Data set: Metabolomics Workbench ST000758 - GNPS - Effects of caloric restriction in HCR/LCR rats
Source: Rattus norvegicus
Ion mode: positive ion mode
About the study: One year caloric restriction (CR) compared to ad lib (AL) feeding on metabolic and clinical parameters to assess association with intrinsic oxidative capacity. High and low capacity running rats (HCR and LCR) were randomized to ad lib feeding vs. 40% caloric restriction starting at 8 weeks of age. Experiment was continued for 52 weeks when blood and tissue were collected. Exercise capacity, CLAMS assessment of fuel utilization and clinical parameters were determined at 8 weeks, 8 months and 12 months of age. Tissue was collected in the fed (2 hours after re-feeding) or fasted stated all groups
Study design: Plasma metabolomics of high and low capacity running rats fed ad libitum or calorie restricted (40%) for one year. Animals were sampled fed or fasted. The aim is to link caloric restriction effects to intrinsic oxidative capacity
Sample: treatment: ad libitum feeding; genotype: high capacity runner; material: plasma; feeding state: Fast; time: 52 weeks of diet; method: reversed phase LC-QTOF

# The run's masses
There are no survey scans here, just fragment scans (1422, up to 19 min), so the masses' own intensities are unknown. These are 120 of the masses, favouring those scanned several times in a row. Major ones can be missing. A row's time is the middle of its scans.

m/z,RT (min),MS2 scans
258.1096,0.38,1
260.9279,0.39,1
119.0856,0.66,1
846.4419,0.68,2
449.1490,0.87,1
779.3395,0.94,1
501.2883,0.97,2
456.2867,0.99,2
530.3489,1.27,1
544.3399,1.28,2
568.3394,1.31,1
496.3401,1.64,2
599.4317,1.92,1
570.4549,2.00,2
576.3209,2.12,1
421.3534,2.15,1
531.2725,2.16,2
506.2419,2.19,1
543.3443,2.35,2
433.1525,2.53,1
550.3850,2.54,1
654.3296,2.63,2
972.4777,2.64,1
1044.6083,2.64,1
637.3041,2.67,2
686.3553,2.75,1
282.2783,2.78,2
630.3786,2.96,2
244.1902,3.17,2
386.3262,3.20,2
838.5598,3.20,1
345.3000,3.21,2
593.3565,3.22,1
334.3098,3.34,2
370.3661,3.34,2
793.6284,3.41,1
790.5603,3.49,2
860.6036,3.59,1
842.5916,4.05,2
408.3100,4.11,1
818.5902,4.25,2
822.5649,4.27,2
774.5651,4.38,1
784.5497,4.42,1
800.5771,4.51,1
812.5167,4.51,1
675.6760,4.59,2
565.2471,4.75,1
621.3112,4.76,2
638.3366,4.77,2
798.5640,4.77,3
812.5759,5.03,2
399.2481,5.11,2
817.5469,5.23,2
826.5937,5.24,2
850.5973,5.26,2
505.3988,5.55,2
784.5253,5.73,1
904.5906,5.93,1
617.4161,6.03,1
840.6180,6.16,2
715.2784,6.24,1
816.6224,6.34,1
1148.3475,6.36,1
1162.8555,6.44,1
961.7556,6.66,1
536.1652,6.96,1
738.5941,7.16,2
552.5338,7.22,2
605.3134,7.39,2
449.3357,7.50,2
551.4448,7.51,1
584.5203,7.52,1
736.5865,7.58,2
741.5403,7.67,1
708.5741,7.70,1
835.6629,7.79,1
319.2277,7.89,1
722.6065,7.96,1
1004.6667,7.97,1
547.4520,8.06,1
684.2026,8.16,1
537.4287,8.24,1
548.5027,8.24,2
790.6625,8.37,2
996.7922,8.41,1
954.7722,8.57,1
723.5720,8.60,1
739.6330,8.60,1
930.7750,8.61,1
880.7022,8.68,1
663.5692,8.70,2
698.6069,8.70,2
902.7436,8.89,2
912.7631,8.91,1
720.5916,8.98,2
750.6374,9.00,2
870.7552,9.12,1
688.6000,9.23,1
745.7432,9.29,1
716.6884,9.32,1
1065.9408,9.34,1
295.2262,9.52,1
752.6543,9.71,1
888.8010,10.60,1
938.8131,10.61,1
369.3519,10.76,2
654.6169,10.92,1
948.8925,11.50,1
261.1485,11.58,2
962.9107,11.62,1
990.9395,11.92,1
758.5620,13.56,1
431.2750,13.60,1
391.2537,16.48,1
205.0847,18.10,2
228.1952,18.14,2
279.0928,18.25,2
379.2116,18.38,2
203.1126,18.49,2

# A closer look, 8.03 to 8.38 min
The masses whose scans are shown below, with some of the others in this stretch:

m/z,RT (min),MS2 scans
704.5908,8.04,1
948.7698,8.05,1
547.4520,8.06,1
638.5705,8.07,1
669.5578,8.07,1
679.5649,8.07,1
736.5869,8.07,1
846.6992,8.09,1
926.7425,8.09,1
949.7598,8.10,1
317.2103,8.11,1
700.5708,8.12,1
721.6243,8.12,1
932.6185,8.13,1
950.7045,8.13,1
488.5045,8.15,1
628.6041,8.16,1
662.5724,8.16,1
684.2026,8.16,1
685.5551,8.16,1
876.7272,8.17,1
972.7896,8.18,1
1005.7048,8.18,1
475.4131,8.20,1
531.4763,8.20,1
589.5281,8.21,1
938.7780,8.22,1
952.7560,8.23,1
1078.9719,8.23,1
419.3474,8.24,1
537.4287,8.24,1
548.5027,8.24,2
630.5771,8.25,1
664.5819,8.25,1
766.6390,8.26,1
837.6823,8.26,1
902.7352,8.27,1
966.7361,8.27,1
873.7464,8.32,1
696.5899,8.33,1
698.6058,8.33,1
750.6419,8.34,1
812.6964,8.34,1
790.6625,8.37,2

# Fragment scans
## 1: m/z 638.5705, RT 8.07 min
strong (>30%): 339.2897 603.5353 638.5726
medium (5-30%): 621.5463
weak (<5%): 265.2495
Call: DG 18:1_18:1, C39H72O5, [M+NH4]+; diacylglycerol by its class-specific fragments. Chain lengths come from the fragments; sn-positions and double-bond positions are open.
Assigned peaks:
- 339.2897 = C21H39O3+
- 603.5353 = C39H71O4+ (loss of H2O + NH3)
- 621.5463 = C39H73O5+ (loss of NH3)
- 638.5726 = C39H76NO5+ (precursor)

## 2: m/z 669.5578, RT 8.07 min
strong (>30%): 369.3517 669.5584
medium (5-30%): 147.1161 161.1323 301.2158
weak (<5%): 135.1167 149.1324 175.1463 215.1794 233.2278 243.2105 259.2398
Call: [M+H]+ of C47H72O2; a weak lead is CC(C=CC1=C(C)CCCC1(C)C)=CC=CC(C)=CC(=O)OC1CCC2(C)C(=CCC3C2CCC2(C)C(C(C)CCCC(C)C)CCC32)C1 or something close to it. Estimated probability 0.51.
Assigned peaks:
- 147.1161 = C11H15+
- 161.1323 = C12H17+
- 243.2105 = C18H27+
- 301.2158 = C20H29O2+
- 369.3517 = C27H45+
- 669.5584 = C47H73O2+ (precursor)
Possible structures for C47H72O2 [M+H]+ (probability):
- CC(C=CC1=C(C)CCCC1(C)C)=CC=CC(C)=CC(=O)OC1CCC2(C)C(=CCC3C2CCC2(C)C(C(C)CCCC(C)C)CCC32)C1, p=0.21
- CC(C=CC1=C(C)CCCC1(C)C)=CC=CC(C)=CC(=O)OC1CCC2(C)C(=CCC3C4CC(C(C)CCCC(C)C)CC4(C)CCC32)C1, p=0.11
- none of these, p=0.68

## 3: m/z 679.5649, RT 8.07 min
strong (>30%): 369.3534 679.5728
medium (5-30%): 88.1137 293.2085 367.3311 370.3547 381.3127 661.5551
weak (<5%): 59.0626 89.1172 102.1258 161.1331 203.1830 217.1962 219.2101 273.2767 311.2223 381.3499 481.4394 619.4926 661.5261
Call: Precursor loses H2O to 661.5551. Candidate ion formulas, none certain: C40H75N2O6+ 0.13. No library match.

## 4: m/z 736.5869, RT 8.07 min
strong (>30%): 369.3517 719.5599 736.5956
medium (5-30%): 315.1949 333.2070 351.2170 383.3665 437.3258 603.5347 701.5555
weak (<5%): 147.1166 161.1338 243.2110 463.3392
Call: C47H78NO5+; most likely C47H74O5 as [M+NH4]+. No structure assigned. Estimated probability 0.92. Likely class: Steroids and steroid derivatives.
Assigned peaks:
- 315.1949 = C20H27O3+
- 333.2070 = C20H29O4+
- 351.2170 = C20H31O5+
- 369.3517 = C27H45+
- 383.3665 = C28H47+
- 437.3258 = C26H45O5+
- 603.5347 = C39H71O4+
- 701.5555 = C47H73O4+ (loss of H2O + NH3)
- 719.5599 = C47H75O5+ (loss of NH3)
- 736.5956 = C47H78NO5+ (precursor)

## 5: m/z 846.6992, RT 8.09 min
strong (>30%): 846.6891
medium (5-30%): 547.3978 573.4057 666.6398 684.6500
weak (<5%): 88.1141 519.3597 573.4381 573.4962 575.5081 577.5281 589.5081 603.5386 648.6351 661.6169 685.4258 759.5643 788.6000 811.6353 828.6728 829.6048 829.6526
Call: Likely the lipid HexCer 42:0;O4 (C48H95NO10, [M+H]+). This scan alone may not settle the call. Estimated probability 0.90.
Assigned peaks:
- 573.4381 = C32H61O8+
- 589.5081 = C34H69O7+
- 666.6398 = C42H84NO4+
- 684.6500 = C42H86NO5+

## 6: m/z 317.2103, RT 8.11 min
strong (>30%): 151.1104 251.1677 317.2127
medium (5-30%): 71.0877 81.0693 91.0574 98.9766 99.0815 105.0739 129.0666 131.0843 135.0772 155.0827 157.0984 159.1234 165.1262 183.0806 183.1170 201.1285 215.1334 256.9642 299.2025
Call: Ion formula C20H29O3+; adduct and structure open.

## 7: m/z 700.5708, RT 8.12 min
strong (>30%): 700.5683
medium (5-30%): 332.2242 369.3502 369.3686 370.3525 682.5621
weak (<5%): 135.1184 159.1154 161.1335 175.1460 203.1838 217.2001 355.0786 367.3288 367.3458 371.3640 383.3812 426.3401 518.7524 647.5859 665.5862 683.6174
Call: Precursor loses H2O to 682.5621. Small ions: 161.1335 C12H17+. No confident formula. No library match.

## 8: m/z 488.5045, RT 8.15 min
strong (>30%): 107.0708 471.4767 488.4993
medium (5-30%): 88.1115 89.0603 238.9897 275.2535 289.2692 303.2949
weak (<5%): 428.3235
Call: Small ions: 107.0708 C4H11O3+, 89.0603 C4H9O2+, 88.1115 C5H14N+. Commonly read as 89.0603 (polyethylene glycol unit), though other structures fit. No confident formula. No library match.

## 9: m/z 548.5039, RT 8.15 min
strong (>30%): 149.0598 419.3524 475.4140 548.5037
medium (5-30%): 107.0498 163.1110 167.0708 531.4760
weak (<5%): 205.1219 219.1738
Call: [M+NH4]+ of C35H62O3; probably Irganox 1076, CCCCCCCCCCCCCCCCCCOC(=O)CCc1cc(C(C)(C)C)c(O)c(C(C)(C)C)c1 or a near isomer. Estimated probability 0.87.
Assigned peaks:
- 107.0498 = C7H7O+
- 149.0598 = C9H9O2+
- 167.0708 = C9H11O3+
- 205.1219 = C13H17O2+
- 419.3524 = C27H47O3+
- 475.4140 = C31H55O3+ (loss of C4H11N)
- 531.4760 = C35H63O3+ (loss of NH3)
- 548.5037 = C35H66NO3+ (precursor)
Possible structures for C35H62O3 [M+NH4]+ (probability):
- Irganox 1076, CCCCCCCCCCCCCCCCCCOC(=O)CCc1cc(C(C)(C)C)c(O)c(C(C)(C)C)c1, p=0.39
- octadecyl 3-(2,3-ditert-butyl-4-hydroxyphenyl)propanoate, CCCCCCCCCCCCCCCCCCOC(=O)CCc1ccc(O)c(C(C)(C)C)c1C(C)(C)C, p=0.03
- none of these, p=0.58

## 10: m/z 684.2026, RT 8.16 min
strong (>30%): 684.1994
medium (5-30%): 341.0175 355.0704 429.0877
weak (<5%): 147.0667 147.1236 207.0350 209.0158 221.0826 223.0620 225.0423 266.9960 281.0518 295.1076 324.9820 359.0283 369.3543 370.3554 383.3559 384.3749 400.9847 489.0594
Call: Reads as siloxane background ion. Estimated probability 0.95.

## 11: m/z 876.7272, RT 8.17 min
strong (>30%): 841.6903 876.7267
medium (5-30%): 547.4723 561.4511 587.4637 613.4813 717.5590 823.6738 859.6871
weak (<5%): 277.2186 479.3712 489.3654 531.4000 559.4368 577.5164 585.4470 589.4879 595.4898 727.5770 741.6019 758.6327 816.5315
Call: Best ion formula, uncertain: C53H98NO8+. Estimated probability 0.87.
Assigned peaks:
- 547.4723 = C35H63O4+
- 559.4368 = C35H59O5+
- 561.4511 = C35H61O5+
- 717.5590 = C43H75NO7+•
- 758.6327 = C47H84NO6+
- 841.6903 = C53H93O7+ (loss of H2O + NH3)
- 876.7267 = C53H98NO8+ (precursor)

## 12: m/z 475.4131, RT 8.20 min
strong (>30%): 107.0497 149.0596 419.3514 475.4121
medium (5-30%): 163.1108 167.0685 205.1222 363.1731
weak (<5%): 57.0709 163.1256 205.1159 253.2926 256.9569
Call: [M+H]+ of C31H54O3; a weak lead is octadecyl 3-(3-tert-butyl-4-hydroxyphenyl)propanoate, CCCCCCCCCCCCCCCCCCOC(=O)CCc1ccc(O)c(C(C)(C)C)c1 or something close to it. Estimated probability 0.58. Likely class: Fatty Acyls.
Assigned peaks:
- 107.0497 = C7H7O+
- 149.0596 = C9H9O2+
- 205.1222 = C13H17O2+
- 419.3514 = C27H47O3+ (loss of C4H8)
- 475.4121 = C31H55O3+ (precursor)

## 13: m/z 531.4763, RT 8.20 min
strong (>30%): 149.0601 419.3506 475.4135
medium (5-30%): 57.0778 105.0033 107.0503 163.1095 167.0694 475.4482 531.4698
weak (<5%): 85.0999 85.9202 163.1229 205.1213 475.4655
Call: Appears at about the same time as scan 9, and together they fit one molecule, C35H62O3, as [M+NH4]+ there and [M+H]+ here. [M+H]+ of C35H62O3; probably Irganox 1076, CCCCCCCCCCCCCCCCCCOC(=O)CCc1cc(C(C)(C)C)c(O)c(C(C)(C)C)c1 or a near isomer. This scan alone may not settle the call. Estimated probability 0.74.
Assigned peaks:
- 107.0503 = C7H7O+
- 149.0601 = C9H9O2+
- 419.3506 = C27H47O3+
- 475.4135 = C31H55O3+ (loss of C4H8)
Possible structures for C35H62O3 [M+H]+ (probability):
- Irganox 1076, CCCCCCCCCCCCCCCCCCOC(=O)CCc1cc(C(C)(C)C)c(O)c(C(C)(C)C)c1, p=0.39
- octadecyl 3-(2,6-ditert-butyl-4-hydroxyphenyl)propanoate, CCCCCCCCCCCCCCCCCCOC(=O)CCc1c(C(C)(C)C)cc(O)cc1C(C)(C)C, p=0.06
- none of these, p=0.55

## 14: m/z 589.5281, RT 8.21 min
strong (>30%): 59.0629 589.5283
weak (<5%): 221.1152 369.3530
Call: Best ion formula, uncertain: C37H69N2O3+. This ion alone may not settle the call.

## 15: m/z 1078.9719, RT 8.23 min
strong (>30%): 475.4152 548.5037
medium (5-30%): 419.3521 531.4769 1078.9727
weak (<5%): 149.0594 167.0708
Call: Comes out with scan 9, and together they fit one molecule, C35H62O3, as [M+NH4]+ there and [2M+NH4]+ here. So this ion is probably C70H128NO6+.

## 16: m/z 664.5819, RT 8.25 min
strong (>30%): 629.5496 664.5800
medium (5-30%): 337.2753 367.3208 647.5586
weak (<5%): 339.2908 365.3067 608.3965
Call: C41H78NO5+; most likely C41H74O5 as [M+NH4]+. No structure assigned. Estimated probability 0.99. Likely class: Glycerolipids.
Assigned peaks:
- 337.2753 = C21H37O3+
- 365.3067 = C23H41O3+
- 367.3208 = C23H43O3+
- 629.5496 = C41H73O4+ (loss of H2O + NH3)
- 647.5586 = C41H75O5+ (loss of NH3)

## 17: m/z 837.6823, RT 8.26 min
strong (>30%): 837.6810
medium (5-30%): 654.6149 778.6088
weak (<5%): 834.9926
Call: Lipid SM 42:1;O2 (C47H95N2O6P, [M+Na]+); chains and positions are not fixed. Estimated probability 0.94.
Assigned peaks:
- 778.6088 = C44H86NNaO6P+ (loss of C3H9N)
- 837.6810 = C47H95N2NaO6P+ (precursor)

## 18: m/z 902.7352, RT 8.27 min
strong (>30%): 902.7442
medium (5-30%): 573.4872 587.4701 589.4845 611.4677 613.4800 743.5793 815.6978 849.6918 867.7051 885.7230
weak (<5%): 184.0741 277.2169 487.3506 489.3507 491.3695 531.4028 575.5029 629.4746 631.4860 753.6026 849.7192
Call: Best ion formula, uncertain: C55H98NO8+. What was isolated is the M+2 isotope of that ion. Estimated probability 0.79.

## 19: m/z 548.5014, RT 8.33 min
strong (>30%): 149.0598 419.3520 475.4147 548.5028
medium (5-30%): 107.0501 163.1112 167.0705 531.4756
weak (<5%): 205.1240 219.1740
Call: [M+NH4]+ of C35H62O3; probably Irganox 1076, CCCCCCCCCCCCCCCCCCOC(=O)CCc1cc(C(C)(C)C)c(O)c(C(C)(C)C)c1 or a near isomer. Estimated probability 0.87. Likely class: Fatty Acyls.
Assigned peaks:
- 107.0501 = C7H7O+
- 149.0598 = C9H9O2+
- 163.1112 = C11H15O+
- 167.0705 = C9H11O3+
- 419.3520 = C27H47O3+
- 475.4147 = C31H55O3+ (loss of C4H11N)
- 531.4756 = C35H63O3+ (loss of NH3)
- 548.5028 = C35H66NO3+ (precursor)
Possible structures for C35H62O3 [M+NH4]+ (probability):
- Irganox 1076, CCCCCCCCCCCCCCCCCCOC(=O)CCc1cc(C(C)(C)C)c(O)c(C(C)(C)C)c1, p=0.39
- octadecyl 3-(2,3-ditert-butyl-4-hydroxyphenyl)propanoate, CCCCCCCCCCCCCCCCCCOC(=O)CCc1ccc(O)c(C(C)(C)C)c1C(C)(C)C, p=0.03
- none of these, p=0.58

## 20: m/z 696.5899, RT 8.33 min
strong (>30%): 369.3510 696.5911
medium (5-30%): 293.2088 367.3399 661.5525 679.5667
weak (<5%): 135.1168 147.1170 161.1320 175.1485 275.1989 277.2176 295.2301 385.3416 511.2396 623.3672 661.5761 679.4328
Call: C45H78NO4+; most likely C45H74O4 as [M+NH4]+. No structure assigned. Estimated probability 0.94.
Assigned peaks:
- 369.3510 = C27H45+
- 679.5667 = C45H75O4+ (loss of NH3)
- 696.5911 = C45H78NO4+ (precursor)

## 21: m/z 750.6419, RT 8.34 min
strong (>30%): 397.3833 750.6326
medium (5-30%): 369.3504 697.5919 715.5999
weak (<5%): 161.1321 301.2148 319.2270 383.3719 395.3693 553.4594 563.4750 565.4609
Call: Candidate ion formulas, none certain: C49H84NO4+ 0.52. If C49H84NO4+: fragments: 715.5999 C49H79O3+, 697.5919 C49H77O2+, 397.3833 C29H49+, 369.3504 C27H45+. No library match.

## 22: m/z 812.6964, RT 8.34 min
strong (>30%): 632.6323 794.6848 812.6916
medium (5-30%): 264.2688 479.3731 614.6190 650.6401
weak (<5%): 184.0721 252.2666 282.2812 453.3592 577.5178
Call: Level 3: C48H93NO8 | [M+H]+ | HexCer 18:1;O2/24:0 or isomer. Double-bond positions are not determined. Compound class: hexosylceramide.
Assigned peaks:
- 264.2688 = C18H34N+
- 282.2812 = C18H36NO+
- 632.6323 = C42H82NO2+
- 794.6848 = C48H92NO7+ (loss of H2O)
- 812.6916 = C48H94NO8+ (precursor)

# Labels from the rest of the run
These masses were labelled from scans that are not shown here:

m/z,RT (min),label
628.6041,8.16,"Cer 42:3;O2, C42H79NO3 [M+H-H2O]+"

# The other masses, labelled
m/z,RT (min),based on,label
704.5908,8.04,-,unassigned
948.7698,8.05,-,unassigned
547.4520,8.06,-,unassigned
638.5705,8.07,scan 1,"DG 18:1_18:1, C39H72O5 [M+NH4]+"
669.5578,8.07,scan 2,"tentatively CC(C=CC1=C(C)CCCC1(C)C)=CC=CC(C)=CC(=O)OC1CCC2(C)C(=CCC3C2CCC2(C)C(C(C)CCCC(C)C)CCC32)C1 or an isomer, C47H72O2 [M+H]+"
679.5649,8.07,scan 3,unassigned
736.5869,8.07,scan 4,probably C47H74O5 [M+NH4]+
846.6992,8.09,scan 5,"likely HexCer 42:0;O4, C48H95NO10 [M+H]+"
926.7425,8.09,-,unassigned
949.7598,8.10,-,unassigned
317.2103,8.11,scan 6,probably C20H29O3+
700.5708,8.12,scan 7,unassigned
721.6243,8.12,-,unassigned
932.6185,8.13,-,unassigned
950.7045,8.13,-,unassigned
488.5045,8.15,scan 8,unassigned
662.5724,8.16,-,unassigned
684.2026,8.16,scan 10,probably a siloxane background ion
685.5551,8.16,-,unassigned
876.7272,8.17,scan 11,tentatively C53H98NO8+
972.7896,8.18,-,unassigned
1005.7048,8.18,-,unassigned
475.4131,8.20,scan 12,"tentatively octadecyl 3-(3-tert-butyl-4-hydroxyphenyl)propanoate or an isomer, C31H54O3 [M+H]+, usually a lab contaminant"
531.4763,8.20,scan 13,"likely Irganox 1076 or an isomer, C35H62O3 [M+H]+, usually a lab contaminant"
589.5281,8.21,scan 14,tentatively C37H69N2O3+
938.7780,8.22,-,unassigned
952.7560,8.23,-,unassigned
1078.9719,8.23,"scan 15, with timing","probably [2M+NH4]+ of the molecule that gives 531.4763 (likely Irganox 1076 or an isomer), usually a lab contaminant"
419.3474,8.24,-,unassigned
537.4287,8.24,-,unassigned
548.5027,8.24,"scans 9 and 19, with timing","probably [M+NH4]+ of the molecule that gives 531.4763 (likely Irganox 1076 or an isomer), usually a lab contaminant"
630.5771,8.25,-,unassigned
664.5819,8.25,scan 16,probably C41H74O5 [M+NH4]+
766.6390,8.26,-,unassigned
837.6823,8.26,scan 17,"SM 42:1;O2, C47H95N2O6P [M+Na]+"
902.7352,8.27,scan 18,perhaps an isotope peak of C55H98NO8+
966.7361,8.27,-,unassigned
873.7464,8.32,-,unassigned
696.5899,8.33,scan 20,probably C45H74O4 [M+NH4]+
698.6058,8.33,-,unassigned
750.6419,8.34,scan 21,unassigned
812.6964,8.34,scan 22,"tentatively HexCer 18:1;O2/24:0 or an isomer, C48H93NO8 [M+H]+"
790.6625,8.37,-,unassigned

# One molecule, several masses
- At 8.20 min, 3 masses probably come from one molecule, likely Irganox 1076 or an isomer (C35H62O3), usually a lab contaminant: 531.4763 [M+H]+, 548.5027 [M+NH4]+ and 1078.9719 [2M+NH4]+.